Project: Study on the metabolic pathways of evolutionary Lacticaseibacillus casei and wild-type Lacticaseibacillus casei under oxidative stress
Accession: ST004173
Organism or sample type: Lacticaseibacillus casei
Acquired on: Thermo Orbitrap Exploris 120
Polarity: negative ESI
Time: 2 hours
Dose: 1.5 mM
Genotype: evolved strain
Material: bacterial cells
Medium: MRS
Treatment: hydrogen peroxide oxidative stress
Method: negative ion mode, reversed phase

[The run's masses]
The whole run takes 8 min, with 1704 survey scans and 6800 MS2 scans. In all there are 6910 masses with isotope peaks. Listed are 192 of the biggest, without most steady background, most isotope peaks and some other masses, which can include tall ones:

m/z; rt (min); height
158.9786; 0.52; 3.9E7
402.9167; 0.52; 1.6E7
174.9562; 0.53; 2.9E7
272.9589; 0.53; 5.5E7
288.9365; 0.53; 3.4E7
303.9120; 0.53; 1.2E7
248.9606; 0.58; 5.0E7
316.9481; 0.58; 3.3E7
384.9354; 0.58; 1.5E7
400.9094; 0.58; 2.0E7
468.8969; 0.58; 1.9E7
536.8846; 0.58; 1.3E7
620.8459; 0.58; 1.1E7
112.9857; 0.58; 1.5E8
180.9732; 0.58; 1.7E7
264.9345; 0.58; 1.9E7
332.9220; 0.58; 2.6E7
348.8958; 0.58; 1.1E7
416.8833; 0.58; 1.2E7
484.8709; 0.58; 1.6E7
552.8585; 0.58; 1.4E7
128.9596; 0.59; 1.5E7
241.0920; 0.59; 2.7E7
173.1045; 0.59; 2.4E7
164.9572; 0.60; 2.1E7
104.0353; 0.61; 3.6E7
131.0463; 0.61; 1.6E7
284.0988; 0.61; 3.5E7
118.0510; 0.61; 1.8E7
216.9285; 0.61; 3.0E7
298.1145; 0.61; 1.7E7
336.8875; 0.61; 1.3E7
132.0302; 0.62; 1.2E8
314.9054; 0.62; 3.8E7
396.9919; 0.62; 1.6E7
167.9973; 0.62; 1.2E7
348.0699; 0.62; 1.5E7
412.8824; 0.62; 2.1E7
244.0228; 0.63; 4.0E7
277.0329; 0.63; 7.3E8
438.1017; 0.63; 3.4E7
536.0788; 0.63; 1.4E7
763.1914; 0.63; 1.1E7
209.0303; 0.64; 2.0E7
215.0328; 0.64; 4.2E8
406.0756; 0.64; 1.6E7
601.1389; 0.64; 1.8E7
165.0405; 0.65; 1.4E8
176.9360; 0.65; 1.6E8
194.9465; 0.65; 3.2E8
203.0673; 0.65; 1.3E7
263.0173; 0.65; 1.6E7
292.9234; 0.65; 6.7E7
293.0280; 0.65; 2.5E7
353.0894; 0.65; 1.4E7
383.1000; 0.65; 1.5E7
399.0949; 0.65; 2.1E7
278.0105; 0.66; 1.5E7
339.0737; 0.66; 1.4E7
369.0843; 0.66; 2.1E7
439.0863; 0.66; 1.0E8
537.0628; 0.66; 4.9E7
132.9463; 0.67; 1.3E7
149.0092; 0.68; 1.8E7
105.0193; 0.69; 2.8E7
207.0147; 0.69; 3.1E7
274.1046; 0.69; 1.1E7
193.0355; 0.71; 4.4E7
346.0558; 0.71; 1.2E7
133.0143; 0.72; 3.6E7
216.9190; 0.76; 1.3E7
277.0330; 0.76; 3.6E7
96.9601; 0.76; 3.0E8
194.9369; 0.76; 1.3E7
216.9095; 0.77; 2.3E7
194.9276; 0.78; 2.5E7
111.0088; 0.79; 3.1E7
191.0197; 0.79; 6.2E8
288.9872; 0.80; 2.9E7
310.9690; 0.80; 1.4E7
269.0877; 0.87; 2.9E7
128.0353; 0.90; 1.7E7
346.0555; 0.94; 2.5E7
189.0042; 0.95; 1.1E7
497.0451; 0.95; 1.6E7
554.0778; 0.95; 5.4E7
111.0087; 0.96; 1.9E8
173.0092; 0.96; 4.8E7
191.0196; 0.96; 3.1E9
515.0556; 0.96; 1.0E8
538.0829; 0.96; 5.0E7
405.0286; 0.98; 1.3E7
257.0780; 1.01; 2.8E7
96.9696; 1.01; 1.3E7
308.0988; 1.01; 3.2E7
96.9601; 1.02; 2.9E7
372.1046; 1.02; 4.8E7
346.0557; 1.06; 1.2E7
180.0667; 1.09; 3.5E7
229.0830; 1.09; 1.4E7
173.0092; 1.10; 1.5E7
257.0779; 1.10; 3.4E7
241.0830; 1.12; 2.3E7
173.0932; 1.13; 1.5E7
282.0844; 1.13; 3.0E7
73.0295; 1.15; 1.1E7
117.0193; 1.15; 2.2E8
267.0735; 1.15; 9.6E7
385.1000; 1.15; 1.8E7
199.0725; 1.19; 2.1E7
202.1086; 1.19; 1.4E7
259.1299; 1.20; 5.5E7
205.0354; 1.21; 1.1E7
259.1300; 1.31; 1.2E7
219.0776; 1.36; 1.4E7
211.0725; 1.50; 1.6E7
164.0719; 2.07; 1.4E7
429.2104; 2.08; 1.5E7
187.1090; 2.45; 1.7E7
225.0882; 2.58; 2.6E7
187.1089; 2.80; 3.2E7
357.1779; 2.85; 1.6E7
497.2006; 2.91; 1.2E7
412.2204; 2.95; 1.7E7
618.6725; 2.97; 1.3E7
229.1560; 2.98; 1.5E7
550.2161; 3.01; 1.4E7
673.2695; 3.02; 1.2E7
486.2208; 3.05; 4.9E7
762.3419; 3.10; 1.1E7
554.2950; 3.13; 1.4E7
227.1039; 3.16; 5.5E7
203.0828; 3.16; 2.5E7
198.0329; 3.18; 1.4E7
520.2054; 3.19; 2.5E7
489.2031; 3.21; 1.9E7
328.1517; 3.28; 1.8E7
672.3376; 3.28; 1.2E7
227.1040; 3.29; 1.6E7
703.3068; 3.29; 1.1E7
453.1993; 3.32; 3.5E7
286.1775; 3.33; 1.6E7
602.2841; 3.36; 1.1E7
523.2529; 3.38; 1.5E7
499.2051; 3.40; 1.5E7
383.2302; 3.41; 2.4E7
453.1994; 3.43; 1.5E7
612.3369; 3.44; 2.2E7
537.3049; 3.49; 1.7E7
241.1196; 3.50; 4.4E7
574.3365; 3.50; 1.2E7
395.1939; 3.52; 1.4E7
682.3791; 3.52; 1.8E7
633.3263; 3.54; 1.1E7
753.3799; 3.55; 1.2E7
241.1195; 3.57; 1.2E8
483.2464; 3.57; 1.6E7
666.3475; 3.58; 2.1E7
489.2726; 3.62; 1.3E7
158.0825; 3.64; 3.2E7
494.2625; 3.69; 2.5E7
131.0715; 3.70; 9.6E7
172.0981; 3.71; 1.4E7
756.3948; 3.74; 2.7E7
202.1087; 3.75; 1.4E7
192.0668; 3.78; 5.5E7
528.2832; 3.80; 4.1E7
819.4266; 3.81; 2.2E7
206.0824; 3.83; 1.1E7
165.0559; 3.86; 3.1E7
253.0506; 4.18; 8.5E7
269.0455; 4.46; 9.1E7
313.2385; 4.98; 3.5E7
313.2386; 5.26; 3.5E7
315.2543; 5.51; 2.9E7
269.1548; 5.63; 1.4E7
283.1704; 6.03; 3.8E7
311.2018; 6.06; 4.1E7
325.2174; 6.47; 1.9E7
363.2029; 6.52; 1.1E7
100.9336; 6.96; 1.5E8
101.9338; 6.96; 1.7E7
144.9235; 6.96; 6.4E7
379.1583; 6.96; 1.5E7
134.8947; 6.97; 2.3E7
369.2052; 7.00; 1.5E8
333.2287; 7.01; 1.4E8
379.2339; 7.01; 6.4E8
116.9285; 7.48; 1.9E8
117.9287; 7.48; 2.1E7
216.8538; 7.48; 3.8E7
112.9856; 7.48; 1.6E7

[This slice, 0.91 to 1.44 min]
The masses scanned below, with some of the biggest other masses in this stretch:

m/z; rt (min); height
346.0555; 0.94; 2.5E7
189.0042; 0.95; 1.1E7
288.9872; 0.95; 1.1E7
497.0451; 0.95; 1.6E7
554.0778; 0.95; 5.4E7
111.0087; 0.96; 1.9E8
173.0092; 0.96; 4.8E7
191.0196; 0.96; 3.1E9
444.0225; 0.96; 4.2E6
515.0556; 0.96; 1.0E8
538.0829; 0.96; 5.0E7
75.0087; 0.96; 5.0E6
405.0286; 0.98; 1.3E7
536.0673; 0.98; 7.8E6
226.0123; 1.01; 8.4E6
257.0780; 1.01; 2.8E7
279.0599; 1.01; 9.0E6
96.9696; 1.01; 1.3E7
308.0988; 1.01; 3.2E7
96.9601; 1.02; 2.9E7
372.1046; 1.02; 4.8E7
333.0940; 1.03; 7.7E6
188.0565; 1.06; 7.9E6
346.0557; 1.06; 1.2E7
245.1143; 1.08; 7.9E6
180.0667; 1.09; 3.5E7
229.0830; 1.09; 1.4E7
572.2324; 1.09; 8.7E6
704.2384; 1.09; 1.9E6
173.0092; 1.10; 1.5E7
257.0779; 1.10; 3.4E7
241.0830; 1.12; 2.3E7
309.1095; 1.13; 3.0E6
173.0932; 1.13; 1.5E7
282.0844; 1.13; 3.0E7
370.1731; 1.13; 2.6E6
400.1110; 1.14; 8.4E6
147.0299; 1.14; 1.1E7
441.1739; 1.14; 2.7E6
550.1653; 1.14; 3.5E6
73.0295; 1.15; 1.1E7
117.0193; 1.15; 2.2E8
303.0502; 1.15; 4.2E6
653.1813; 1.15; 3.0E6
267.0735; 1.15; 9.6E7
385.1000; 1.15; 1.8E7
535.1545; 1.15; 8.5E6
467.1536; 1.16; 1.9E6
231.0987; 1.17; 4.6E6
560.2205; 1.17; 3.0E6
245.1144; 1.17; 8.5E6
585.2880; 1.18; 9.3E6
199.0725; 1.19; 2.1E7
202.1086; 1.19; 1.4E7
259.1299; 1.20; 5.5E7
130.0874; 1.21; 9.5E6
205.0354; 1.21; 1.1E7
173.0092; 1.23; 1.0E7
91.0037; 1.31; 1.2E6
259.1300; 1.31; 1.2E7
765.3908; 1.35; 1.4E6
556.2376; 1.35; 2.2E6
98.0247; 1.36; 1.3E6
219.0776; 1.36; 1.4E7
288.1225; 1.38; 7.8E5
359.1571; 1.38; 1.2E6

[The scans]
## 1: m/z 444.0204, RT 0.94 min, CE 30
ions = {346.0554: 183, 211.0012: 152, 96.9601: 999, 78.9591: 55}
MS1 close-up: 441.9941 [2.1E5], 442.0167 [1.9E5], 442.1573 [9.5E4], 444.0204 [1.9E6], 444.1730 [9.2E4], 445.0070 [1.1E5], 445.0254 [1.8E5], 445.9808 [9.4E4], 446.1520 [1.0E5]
Reads as inorganic or metal-containing ion. (p = 0.80)

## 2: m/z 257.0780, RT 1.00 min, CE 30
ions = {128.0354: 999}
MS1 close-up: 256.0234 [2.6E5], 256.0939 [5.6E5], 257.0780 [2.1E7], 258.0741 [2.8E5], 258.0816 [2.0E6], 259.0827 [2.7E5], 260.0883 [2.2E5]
Composition C10H13N2O6-; not identified further. This ion alone may not settle the call. (p = 0.98).
Annotated peaks:
  128.0354 C5H6NO3-

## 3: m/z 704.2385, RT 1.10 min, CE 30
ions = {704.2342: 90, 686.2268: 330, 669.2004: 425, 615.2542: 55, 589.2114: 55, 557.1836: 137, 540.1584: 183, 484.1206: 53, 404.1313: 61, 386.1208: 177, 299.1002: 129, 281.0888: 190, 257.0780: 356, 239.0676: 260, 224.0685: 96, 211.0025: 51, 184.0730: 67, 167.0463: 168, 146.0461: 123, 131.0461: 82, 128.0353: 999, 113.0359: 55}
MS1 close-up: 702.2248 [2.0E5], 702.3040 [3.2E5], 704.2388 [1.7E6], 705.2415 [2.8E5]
Losses from the precursor: H2O to 686.2268, H2O + NH3 to 669.2004. Low-mass fragments fit 146.0461 C5H8NO4-, 128.0353 C5H6NO3-, 113.0359 C4H5N2O2-. No formula scored well. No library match.

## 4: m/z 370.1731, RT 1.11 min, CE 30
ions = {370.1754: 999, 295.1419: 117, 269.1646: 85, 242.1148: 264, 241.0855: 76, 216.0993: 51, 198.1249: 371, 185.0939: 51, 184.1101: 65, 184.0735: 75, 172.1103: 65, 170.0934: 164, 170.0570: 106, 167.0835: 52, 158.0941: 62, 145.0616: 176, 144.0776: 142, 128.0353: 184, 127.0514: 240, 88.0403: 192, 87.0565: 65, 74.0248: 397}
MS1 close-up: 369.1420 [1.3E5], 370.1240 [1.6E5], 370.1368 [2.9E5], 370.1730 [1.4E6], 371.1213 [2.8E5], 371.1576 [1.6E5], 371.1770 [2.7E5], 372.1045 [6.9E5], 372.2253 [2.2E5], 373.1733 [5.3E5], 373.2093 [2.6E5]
Likely formula C15H25N5O6 ([M-H]-, ion C15H24N5O6-). (p = 0.93). Likely class: Polypeptides. This scan alone may not settle the call.
Ranked candidates for C15H25N5O6 [M-H]-:
  CC(NC(=O)CNC(=O)C(C)NC(=O)C1CCCN1C(=O)CN)C(=O)O 0.46
  none of these 0.54
Annotated peaks:
  74.0248 C2H4NO2-
  87.0565 C3H7N2O-
  88.0403 C3H6NO2-
  127.0514 C5H7N2O2-
  128.0353 C5H6NO3-
  144.0776 C5H10N3O2-
  145.0616 C5H9N2O3-
  158.0941 C6H12N3O2-
  167.0835 C8H11N2O2-
  170.0570 C6H8N3O3-
  170.0934 C7H12N3O2-
  184.0735 C7H10N3O3-
  184.1101 C8H14N3O2-
  185.0939 C8H13N2O3-
  198.1249 C9H16N3O2-
  216.0993 C8H14N3O4-
  241.0855 C13H11N3O2-•
  242.1148 C10H16N3O4-
  295.1419 C13H19N4O4- loss of C2H5NO2
  370.1754 precursor

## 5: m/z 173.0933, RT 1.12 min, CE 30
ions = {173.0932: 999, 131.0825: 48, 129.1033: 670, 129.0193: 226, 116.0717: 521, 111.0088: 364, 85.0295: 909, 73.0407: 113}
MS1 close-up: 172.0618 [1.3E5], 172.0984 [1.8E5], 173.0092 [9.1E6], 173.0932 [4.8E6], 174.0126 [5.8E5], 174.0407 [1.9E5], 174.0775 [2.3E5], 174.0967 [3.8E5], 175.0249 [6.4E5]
[M-H]- of C7H14N2O3; a weak lead is Gly-Val, CC(C)C(NC(=O)CN)C(=O)O or something close to it. (p = 0.67) Likely class: Carboxylic acids and derivatives. The spectrum may be mixed.
Annotated peaks:
  73.0407 C2H5N2O-
  85.0295 C4H5O2- loss of C3H8N2O
  116.0717 C5H10NO2- loss of C2H3NO
  129.1033 C6H13N2O- loss of CO2
  131.0825 C5H11N2O2- loss of C2H2O
  173.0932 precursor

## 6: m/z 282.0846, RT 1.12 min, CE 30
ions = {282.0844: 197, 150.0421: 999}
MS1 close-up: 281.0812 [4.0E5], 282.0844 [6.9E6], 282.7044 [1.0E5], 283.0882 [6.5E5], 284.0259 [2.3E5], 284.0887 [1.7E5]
Tentatively Guanosine, Nc1nc2c(ncn2C2OC(CO)C(O)C2O)c(=O)[nH]1 (C10H13N5O5, [M-H]-). (p = 0.65). Likely class: Purine nucleosides.
Ranked candidates for C10H13N5O5 [M-H]-:
  Guanosine, Nc1nc2c(ncn2C2OC(CO)C(O)C2O)c(=O)[nH]1 0.65
  Crotonoside, Nc1nc(O)nc2c1ncn2C1OC(CO)C(O)C1O 0.06
  none of these 0.29
Annotated peaks:
  150.0421 C5H4N5O-
  282.0844 precursor

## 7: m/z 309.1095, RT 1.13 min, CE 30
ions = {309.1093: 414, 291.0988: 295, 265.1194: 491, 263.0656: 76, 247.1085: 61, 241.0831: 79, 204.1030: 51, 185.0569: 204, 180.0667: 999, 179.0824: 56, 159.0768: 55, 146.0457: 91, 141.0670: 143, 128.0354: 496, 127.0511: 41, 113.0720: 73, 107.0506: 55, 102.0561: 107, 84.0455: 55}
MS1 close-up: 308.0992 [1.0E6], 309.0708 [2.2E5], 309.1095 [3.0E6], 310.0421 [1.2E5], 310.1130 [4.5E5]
Likely tyrosylglutamic acid, NC(Cc1ccc(O)cc1)C(=O)NC(CCC(=O)O)C(=O)O or a close isomer (C14H18N2O6, [M-H]-). (p = 0.74). Likely class: Carboxylic acids and derivatives.
Annotated peaks:
  84.0455 C4H6NO-
  102.0561 C4H8NO2-
  107.0506 C7H7O-
  113.0720 C5H9N2O-
  127.0511 C5H7N2O2-
  128.0354 C5H6NO3-
  141.0670 C6H9N2O2-
  146.0457 C5H8NO4-
  159.0768 C6H11N2O3-
  179.0824 C9H11N2O2-
  180.0667 C9H10NO3-
  185.0569 C7H9N2O4-
  204.1030 C12H14NO2-
  241.0831 C10H13N2O5- loss of C4H4O
  247.1085 C13H15N2O3- loss of CH2O3
  265.1194 C13H17N2O4- loss of CO2
  291.0988 C14H15N2O5- loss of H2O
  309.1093 precursor

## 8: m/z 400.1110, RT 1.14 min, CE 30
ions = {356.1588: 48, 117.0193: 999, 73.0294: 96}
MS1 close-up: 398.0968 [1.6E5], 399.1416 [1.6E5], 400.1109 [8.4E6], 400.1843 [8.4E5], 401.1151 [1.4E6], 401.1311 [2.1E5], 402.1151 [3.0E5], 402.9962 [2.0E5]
Low-mass fragments fit 117.0193 C4H5O4-, 73.0294 C3H5O2-. Tentative formulas, best first: C14H26NO8S2-, score 0.28. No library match.

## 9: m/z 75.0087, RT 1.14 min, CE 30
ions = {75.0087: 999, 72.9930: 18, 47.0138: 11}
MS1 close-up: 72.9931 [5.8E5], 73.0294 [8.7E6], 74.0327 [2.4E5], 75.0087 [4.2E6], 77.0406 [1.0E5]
Composition C2H3O3-; not identified further. Possibly formed in the source.

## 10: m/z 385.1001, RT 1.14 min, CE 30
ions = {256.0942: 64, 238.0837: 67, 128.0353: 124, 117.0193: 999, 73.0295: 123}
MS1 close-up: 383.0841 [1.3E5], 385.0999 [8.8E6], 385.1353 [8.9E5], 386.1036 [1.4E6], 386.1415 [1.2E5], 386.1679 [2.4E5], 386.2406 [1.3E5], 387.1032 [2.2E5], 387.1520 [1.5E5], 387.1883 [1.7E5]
Tentative formulas, best first: C14H17N4O9-, score 0.90. The first would be C14H18N4O9 as [M-H]-. If C14H17N4O9-: fragments: 256.0942 C10H14N3O5-, 238.0837 C10H12N3O4-, 128.0353 C5H6NO3-, 117.0193 C4H5O4-, 73.0295 C3H5O2-. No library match.

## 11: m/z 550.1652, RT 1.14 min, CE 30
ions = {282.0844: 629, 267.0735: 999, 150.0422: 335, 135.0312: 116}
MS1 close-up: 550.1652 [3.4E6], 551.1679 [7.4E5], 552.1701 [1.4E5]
Low-mass fragments fit 135.0312 C5H3N4O-. Tentative formulas, best first: C19H28N5O14-, score 0.26. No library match.

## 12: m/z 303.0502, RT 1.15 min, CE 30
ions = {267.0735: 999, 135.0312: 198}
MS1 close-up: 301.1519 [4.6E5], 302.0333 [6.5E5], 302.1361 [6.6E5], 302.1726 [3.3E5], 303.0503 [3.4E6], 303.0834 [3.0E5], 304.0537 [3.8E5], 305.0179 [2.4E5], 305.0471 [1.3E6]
Likely Inosine, O=c1nc[nH]c2c1ncn2C1OC(CO)C(O)C1O (C10H12N4O5, [M+Cl]-). (p = 0.76).
Ranked candidates for C10H12N4O5 [M+Cl]-:
  Inosine, O=c1nc[nH]c2c1ncn2C1OC(CO)C(O)C1O 0.76
  none of these 0.24
Annotated peaks:
  135.0312 C5H3N4O- (piece *n1cnc2c(=O)nc[nH]c21)
  267.0735 C10H11N4O5- loss of HCl

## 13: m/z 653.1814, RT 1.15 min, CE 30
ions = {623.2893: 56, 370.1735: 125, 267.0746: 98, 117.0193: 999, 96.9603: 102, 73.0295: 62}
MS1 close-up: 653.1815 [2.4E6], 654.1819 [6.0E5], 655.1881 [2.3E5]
Low-mass fragments fit 117.0193 C4H5O4-, 73.0295 C3H5O2-. No formula scored well. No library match.

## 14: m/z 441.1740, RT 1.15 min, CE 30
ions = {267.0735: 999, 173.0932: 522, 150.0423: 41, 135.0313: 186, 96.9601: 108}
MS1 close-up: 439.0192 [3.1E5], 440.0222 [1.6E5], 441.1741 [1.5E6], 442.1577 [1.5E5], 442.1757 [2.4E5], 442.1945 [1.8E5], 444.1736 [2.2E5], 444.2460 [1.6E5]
Low-mass fragments fit 173.0932 C7H13N2O3-, 135.0313 C5H3N4O-. Tentative formulas, best first: C17H25N6O8-, score 0.26. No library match.

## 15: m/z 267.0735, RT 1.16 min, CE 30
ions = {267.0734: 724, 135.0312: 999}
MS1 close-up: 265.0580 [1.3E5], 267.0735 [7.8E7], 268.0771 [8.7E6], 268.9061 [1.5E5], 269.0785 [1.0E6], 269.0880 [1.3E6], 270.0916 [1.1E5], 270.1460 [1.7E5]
Comes out with scan 12, and together they fit one molecule, C10H12N4O5, as [M+Cl]- there and [M-H]- here. So this ion is probably C10H11N4O5-.
Ranked candidates for C10H12N4O5 [M-H]-:
  Inosine, O=c1nc[nH]c2c1ncn2C1OC(CO)C(O)C1O 0.39
  Allopurinol riboside, OCC1OC(n2ncc3c(O)ncnc32)C(O)C1O 0.13
  O=c1c2[nH]cnc2ncn1C1OC(CO)C(O)C1O 0.04
  O=c1ncn(C2OC(CO)C(O)C2O)c2nc[nH]c12 0.03
  none of these 0.41
Annotated peaks:
  135.0312 C5H3N4O-
  267.0734 precursor

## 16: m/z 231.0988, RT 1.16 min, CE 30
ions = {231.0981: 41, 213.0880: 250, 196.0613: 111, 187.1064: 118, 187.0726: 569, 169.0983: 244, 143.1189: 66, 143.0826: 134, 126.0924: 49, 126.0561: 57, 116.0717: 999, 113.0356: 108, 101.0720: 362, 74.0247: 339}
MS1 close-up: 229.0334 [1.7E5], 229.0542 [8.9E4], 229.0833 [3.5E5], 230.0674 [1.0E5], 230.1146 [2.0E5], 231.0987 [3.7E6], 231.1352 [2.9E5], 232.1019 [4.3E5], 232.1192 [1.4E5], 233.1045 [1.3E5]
Likely Aspartyl-Valine, CC(C)C(NC(=O)C(N)CC(=O)O)C(=O)O or a close isomer (C9H16N2O5, [M-H]-). (p = 0.72). Likely class: Carboxylic acids and derivatives.
Annotated peaks:
  74.0247 C2H4NO2-
  101.0720 C4H9N2O-
  113.0356 C4H5N2O2-
  116.0717 C5H10NO2-
  126.0561 C6H8NO2-
  126.0924 C7H12NO-
  143.0826 C6H11N2O2- loss of C3H4O3
  143.1189 C7H15N2O- loss of C2O4
  169.0983 C8H13N2O2- loss of CH2O3
  187.0726 C7H11N2O4- loss of C2H4O
  196.0613 C9H10NO4- loss of H2O + NH3
  213.0880 C9H13N2O4- loss of H2O
  231.0981 precursor

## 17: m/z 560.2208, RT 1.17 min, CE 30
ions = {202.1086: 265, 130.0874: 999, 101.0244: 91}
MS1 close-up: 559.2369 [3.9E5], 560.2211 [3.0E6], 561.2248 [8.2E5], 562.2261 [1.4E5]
Tentative formulas, best first: C32H35NO6P-, score 0.63. The first would be C32H36NO6P as [M-H]-. If C32H35NO6P-: assigned product ions: 130.0874 C6H12NO2-, 101.0244 C4H5O3-. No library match.

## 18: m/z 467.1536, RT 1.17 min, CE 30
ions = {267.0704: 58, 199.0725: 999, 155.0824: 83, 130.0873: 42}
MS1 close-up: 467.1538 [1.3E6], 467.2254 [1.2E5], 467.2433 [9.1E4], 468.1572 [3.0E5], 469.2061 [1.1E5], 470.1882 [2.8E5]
Low-mass fragments fit 155.0824 C7H11N2O2-. Tentative formulas, best first: C18H23N6O9-, score 0.37. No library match.

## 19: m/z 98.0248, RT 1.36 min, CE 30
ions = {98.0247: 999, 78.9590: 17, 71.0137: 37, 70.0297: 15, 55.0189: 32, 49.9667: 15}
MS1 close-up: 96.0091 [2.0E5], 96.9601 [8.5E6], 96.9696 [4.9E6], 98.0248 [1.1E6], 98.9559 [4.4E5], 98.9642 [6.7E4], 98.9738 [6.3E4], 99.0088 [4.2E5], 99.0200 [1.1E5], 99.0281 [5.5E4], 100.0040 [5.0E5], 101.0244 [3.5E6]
Likely formula C4H5NO2 ([M-H]-, ion C4H4NO2-). This scan alone may not settle the call. (p = 0.86).
Annotated peaks:
  55.0189 C3H3O- loss of HNCO
  70.0297 C3H4NO- loss of CO
  71.0137 C3H3O2- loss of HCN
  98.0247 precursor

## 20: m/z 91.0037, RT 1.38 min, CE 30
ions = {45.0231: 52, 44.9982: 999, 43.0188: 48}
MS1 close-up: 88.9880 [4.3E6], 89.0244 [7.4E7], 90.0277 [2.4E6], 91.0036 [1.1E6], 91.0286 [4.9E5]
Composition C2H3O4-; not identified further. This scan alone may not settle the call. (p = 0.93).
Annotated peaks:
  44.9982 CHO2- loss of CH2O2

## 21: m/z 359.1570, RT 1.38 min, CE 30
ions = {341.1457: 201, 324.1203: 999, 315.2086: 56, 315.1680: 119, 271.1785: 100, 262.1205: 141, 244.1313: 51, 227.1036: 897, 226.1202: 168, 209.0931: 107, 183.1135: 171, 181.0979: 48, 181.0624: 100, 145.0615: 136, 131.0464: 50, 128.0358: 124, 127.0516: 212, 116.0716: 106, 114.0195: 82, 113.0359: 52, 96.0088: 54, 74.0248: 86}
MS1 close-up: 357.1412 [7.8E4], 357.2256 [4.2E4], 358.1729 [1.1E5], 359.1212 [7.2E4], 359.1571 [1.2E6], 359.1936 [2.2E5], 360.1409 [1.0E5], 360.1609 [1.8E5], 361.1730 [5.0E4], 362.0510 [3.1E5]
[M-H]- of C14H24N4O7; a weak lead is Asp-Gln-Val, CC(C)C(NC(=O)C(CCC(N)=O)NC(=O)C(N)CC(=O)O)C(=O)O or something close to it. (p = 0.51).
Ranked candidates for C14H24N4O7 [M-H]-:
  Asp-Gln-Val, CC(C)C(NC(=O)C(CCC(N)=O)NC(=O)C(N)CC(=O)O)C(=O)O 0.14
  none of these 0.86
Annotated peaks:
  74.0248 C2H4NO2-
  96.0088 C4H2NO2-
  113.0359 C4H5N2O2-
  114.0195 C4H4NO3-
  116.0716 C5H10NO2-
  127.0516 C5H7N2O2-
  128.0358 C5H6NO3-
  131.0464 C4H7N2O3-
  145.0615 C5H9N2O3-
  181.0624 C8H9N2O3-
  181.0979 C9H13N2O2-
  183.1135 C9H15N2O2-
  209.0931 C10H13N2O3-
  226.1202 C10H16N3O3-
  227.1036 C10H15N2O4-
  262.1205 C13H16N3O3-
  271.1785 C12H23N4O3- loss of C2O4
  315.1680 C13H23N4O5- loss of CO2
  324.1203 C14H18N3O6- loss of H2O + NH3
  341.1457 C14H21N4O6- loss of H2O

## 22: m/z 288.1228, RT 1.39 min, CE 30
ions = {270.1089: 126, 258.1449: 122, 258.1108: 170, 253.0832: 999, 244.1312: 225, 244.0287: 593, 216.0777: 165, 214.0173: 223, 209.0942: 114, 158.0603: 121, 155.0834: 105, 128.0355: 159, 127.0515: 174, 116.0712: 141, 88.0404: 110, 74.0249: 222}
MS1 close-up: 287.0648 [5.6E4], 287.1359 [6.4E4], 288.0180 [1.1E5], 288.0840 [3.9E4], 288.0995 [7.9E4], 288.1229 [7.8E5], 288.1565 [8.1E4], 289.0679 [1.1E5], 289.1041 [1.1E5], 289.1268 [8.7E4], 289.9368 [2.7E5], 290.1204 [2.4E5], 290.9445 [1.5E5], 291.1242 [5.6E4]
Ion formula probably C11H19ClN5O2-. This ion alone may not settle the call.

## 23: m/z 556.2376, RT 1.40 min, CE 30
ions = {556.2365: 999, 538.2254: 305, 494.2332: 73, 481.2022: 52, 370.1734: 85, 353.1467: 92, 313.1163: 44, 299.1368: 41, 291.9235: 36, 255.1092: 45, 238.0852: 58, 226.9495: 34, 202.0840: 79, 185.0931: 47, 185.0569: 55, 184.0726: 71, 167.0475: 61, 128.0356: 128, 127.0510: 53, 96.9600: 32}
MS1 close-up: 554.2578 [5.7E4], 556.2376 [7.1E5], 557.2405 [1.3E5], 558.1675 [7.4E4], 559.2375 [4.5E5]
Likely formula C22H35N7O10 ([M-H]-, ion C22H34N7O10-). This scan alone may not settle the call. (p = 0.84).
Annotated peaks:
  127.0510 C5H7N2O2-
  128.0356 C5H6NO3-
  184.0726 C7H10N3O3-
  185.0569 C7H9N2O4-
  185.0931 C8H13N2O3-
  238.0852 C11H8N7-
  299.1368 C12H19N4O5-
  313.1163 C12H17N4O6-
  353.1467 C15H21N4O6-
  370.1734 C15H24N5O6-
  538.2254 C22H32N7O9- loss of H2O
  556.2365 precursor

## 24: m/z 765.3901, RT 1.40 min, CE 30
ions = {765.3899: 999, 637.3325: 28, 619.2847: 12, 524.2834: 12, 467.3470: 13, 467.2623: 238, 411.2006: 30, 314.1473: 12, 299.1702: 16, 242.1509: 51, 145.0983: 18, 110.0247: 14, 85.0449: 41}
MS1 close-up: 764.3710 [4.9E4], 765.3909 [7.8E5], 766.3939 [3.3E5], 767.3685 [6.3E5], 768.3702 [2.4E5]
Likely formula C33H54N10O11 ([M-H]-, ion C33H53N10O11-). (p = 0.75).
Annotated peaks:
  110.0247 C5H4NO2-
  145.0983 C6H13N2O2-
  242.1509 C11H20N3O3-
  314.1473 C12H20N5O5-
  467.3470 C22H43N8O3-
  619.2847 C27H39N8O9-
  765.3899 precursor

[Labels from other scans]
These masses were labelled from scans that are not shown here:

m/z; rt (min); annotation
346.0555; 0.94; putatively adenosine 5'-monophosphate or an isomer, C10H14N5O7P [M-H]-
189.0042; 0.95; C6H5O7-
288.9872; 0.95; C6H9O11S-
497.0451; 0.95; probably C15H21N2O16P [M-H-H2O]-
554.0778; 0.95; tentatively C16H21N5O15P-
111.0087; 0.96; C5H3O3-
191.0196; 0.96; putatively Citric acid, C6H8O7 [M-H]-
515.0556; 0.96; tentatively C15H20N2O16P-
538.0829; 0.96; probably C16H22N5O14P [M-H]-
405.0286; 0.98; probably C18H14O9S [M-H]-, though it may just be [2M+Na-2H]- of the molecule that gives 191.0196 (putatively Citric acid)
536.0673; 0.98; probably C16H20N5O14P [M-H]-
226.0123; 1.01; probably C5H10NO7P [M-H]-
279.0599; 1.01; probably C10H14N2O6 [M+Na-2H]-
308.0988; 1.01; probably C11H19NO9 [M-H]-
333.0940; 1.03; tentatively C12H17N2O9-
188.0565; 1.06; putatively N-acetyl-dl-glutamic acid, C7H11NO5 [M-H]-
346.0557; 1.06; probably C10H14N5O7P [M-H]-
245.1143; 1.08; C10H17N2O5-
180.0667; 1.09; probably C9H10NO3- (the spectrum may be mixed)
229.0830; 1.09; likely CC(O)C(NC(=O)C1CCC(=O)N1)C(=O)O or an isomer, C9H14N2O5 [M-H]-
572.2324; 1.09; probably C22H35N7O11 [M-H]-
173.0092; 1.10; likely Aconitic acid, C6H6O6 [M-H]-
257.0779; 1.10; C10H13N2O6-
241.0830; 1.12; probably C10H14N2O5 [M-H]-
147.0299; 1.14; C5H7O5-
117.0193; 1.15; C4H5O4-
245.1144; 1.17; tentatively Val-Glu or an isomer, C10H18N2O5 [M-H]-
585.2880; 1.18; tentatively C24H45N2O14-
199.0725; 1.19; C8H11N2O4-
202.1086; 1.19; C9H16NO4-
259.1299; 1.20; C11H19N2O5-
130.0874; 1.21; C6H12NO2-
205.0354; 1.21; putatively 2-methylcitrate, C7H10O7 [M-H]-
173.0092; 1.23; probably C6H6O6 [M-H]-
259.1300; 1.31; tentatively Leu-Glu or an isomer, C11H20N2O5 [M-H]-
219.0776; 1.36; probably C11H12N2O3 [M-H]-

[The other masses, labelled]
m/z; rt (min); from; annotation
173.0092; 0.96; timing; probably [M-H-H2O]- of the molecule that gives 191.0196 (putatively Citric acid)
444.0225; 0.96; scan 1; probably an inorganic or metal-containing ion
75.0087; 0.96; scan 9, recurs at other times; probably C2H3O3- (perhaps background, or a peak's tail)
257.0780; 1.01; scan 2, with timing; probably [M-H]- of the molecule that gives 279.0599 (C10H14N2O6)
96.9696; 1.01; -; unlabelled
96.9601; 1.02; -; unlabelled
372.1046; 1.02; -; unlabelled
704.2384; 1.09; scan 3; unlabelled
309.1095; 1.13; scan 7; likely tyrosylglutamic acid or an isomer, C14H18N2O6 [M-H]-
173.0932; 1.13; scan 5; tentatively Gly-Val or an isomer, C7H14N2O3 [M-H]- (the spectrum may be mixed)
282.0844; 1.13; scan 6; tentatively Guanosine, C10H13N5O5 [M-H]-
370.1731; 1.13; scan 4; probably C15H25N5O6 [M-H]-
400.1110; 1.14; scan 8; unlabelled
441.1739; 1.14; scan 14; unlabelled
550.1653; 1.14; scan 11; unlabelled
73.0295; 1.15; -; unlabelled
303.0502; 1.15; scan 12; likely Inosine, C10H12N4O5 [M+Cl]-
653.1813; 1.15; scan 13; unlabelled
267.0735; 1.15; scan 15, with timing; probably [M-H]- of the molecule that gives 303.0502 (likely Inosine)
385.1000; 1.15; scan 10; unlabelled
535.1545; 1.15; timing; probably [2M-H]- of the molecule that gives 303.0502 (likely Inosine)
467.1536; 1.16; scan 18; unlabelled
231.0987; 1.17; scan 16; likely Aspartyl-Valine or an isomer, C9H16N2O5 [M-H]-
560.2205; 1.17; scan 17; unlabelled
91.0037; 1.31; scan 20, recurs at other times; probably C2H3O4- (perhaps background, or a peak's tail)
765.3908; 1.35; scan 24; probably C33H54N10O11 [M-H]-
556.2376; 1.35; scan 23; probably C22H35N7O10 [M-H]-
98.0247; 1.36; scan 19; probably C4H5NO2 [M-H]-
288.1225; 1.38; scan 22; tentatively C11H19ClN5O2-
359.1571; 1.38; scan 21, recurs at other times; tentatively Asp-Gln-Val or an isomer, C14H24N4O7 [M-H]- (perhaps background, or a peak's tail)

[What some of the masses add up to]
- At 0.96 min, 2 masses probably come from one molecule, putatively Citric acid (C6H8O7): 191.0196 [M-H]- and 173.0092 [M-H-H2O]-.
- At 1.01 min, 2 masses probably come from one molecule, C10H14N2O6: 279.0599 [M+Na-2H]- and 257.0780 [M-H]-.
- At 1.15 min, 3 masses probably come from one molecule, likely Inosine (C10H12N4O5): 303.0502 [M+Cl]-, 267.0735 [M-H]- and 535.1545 [2M-H]-.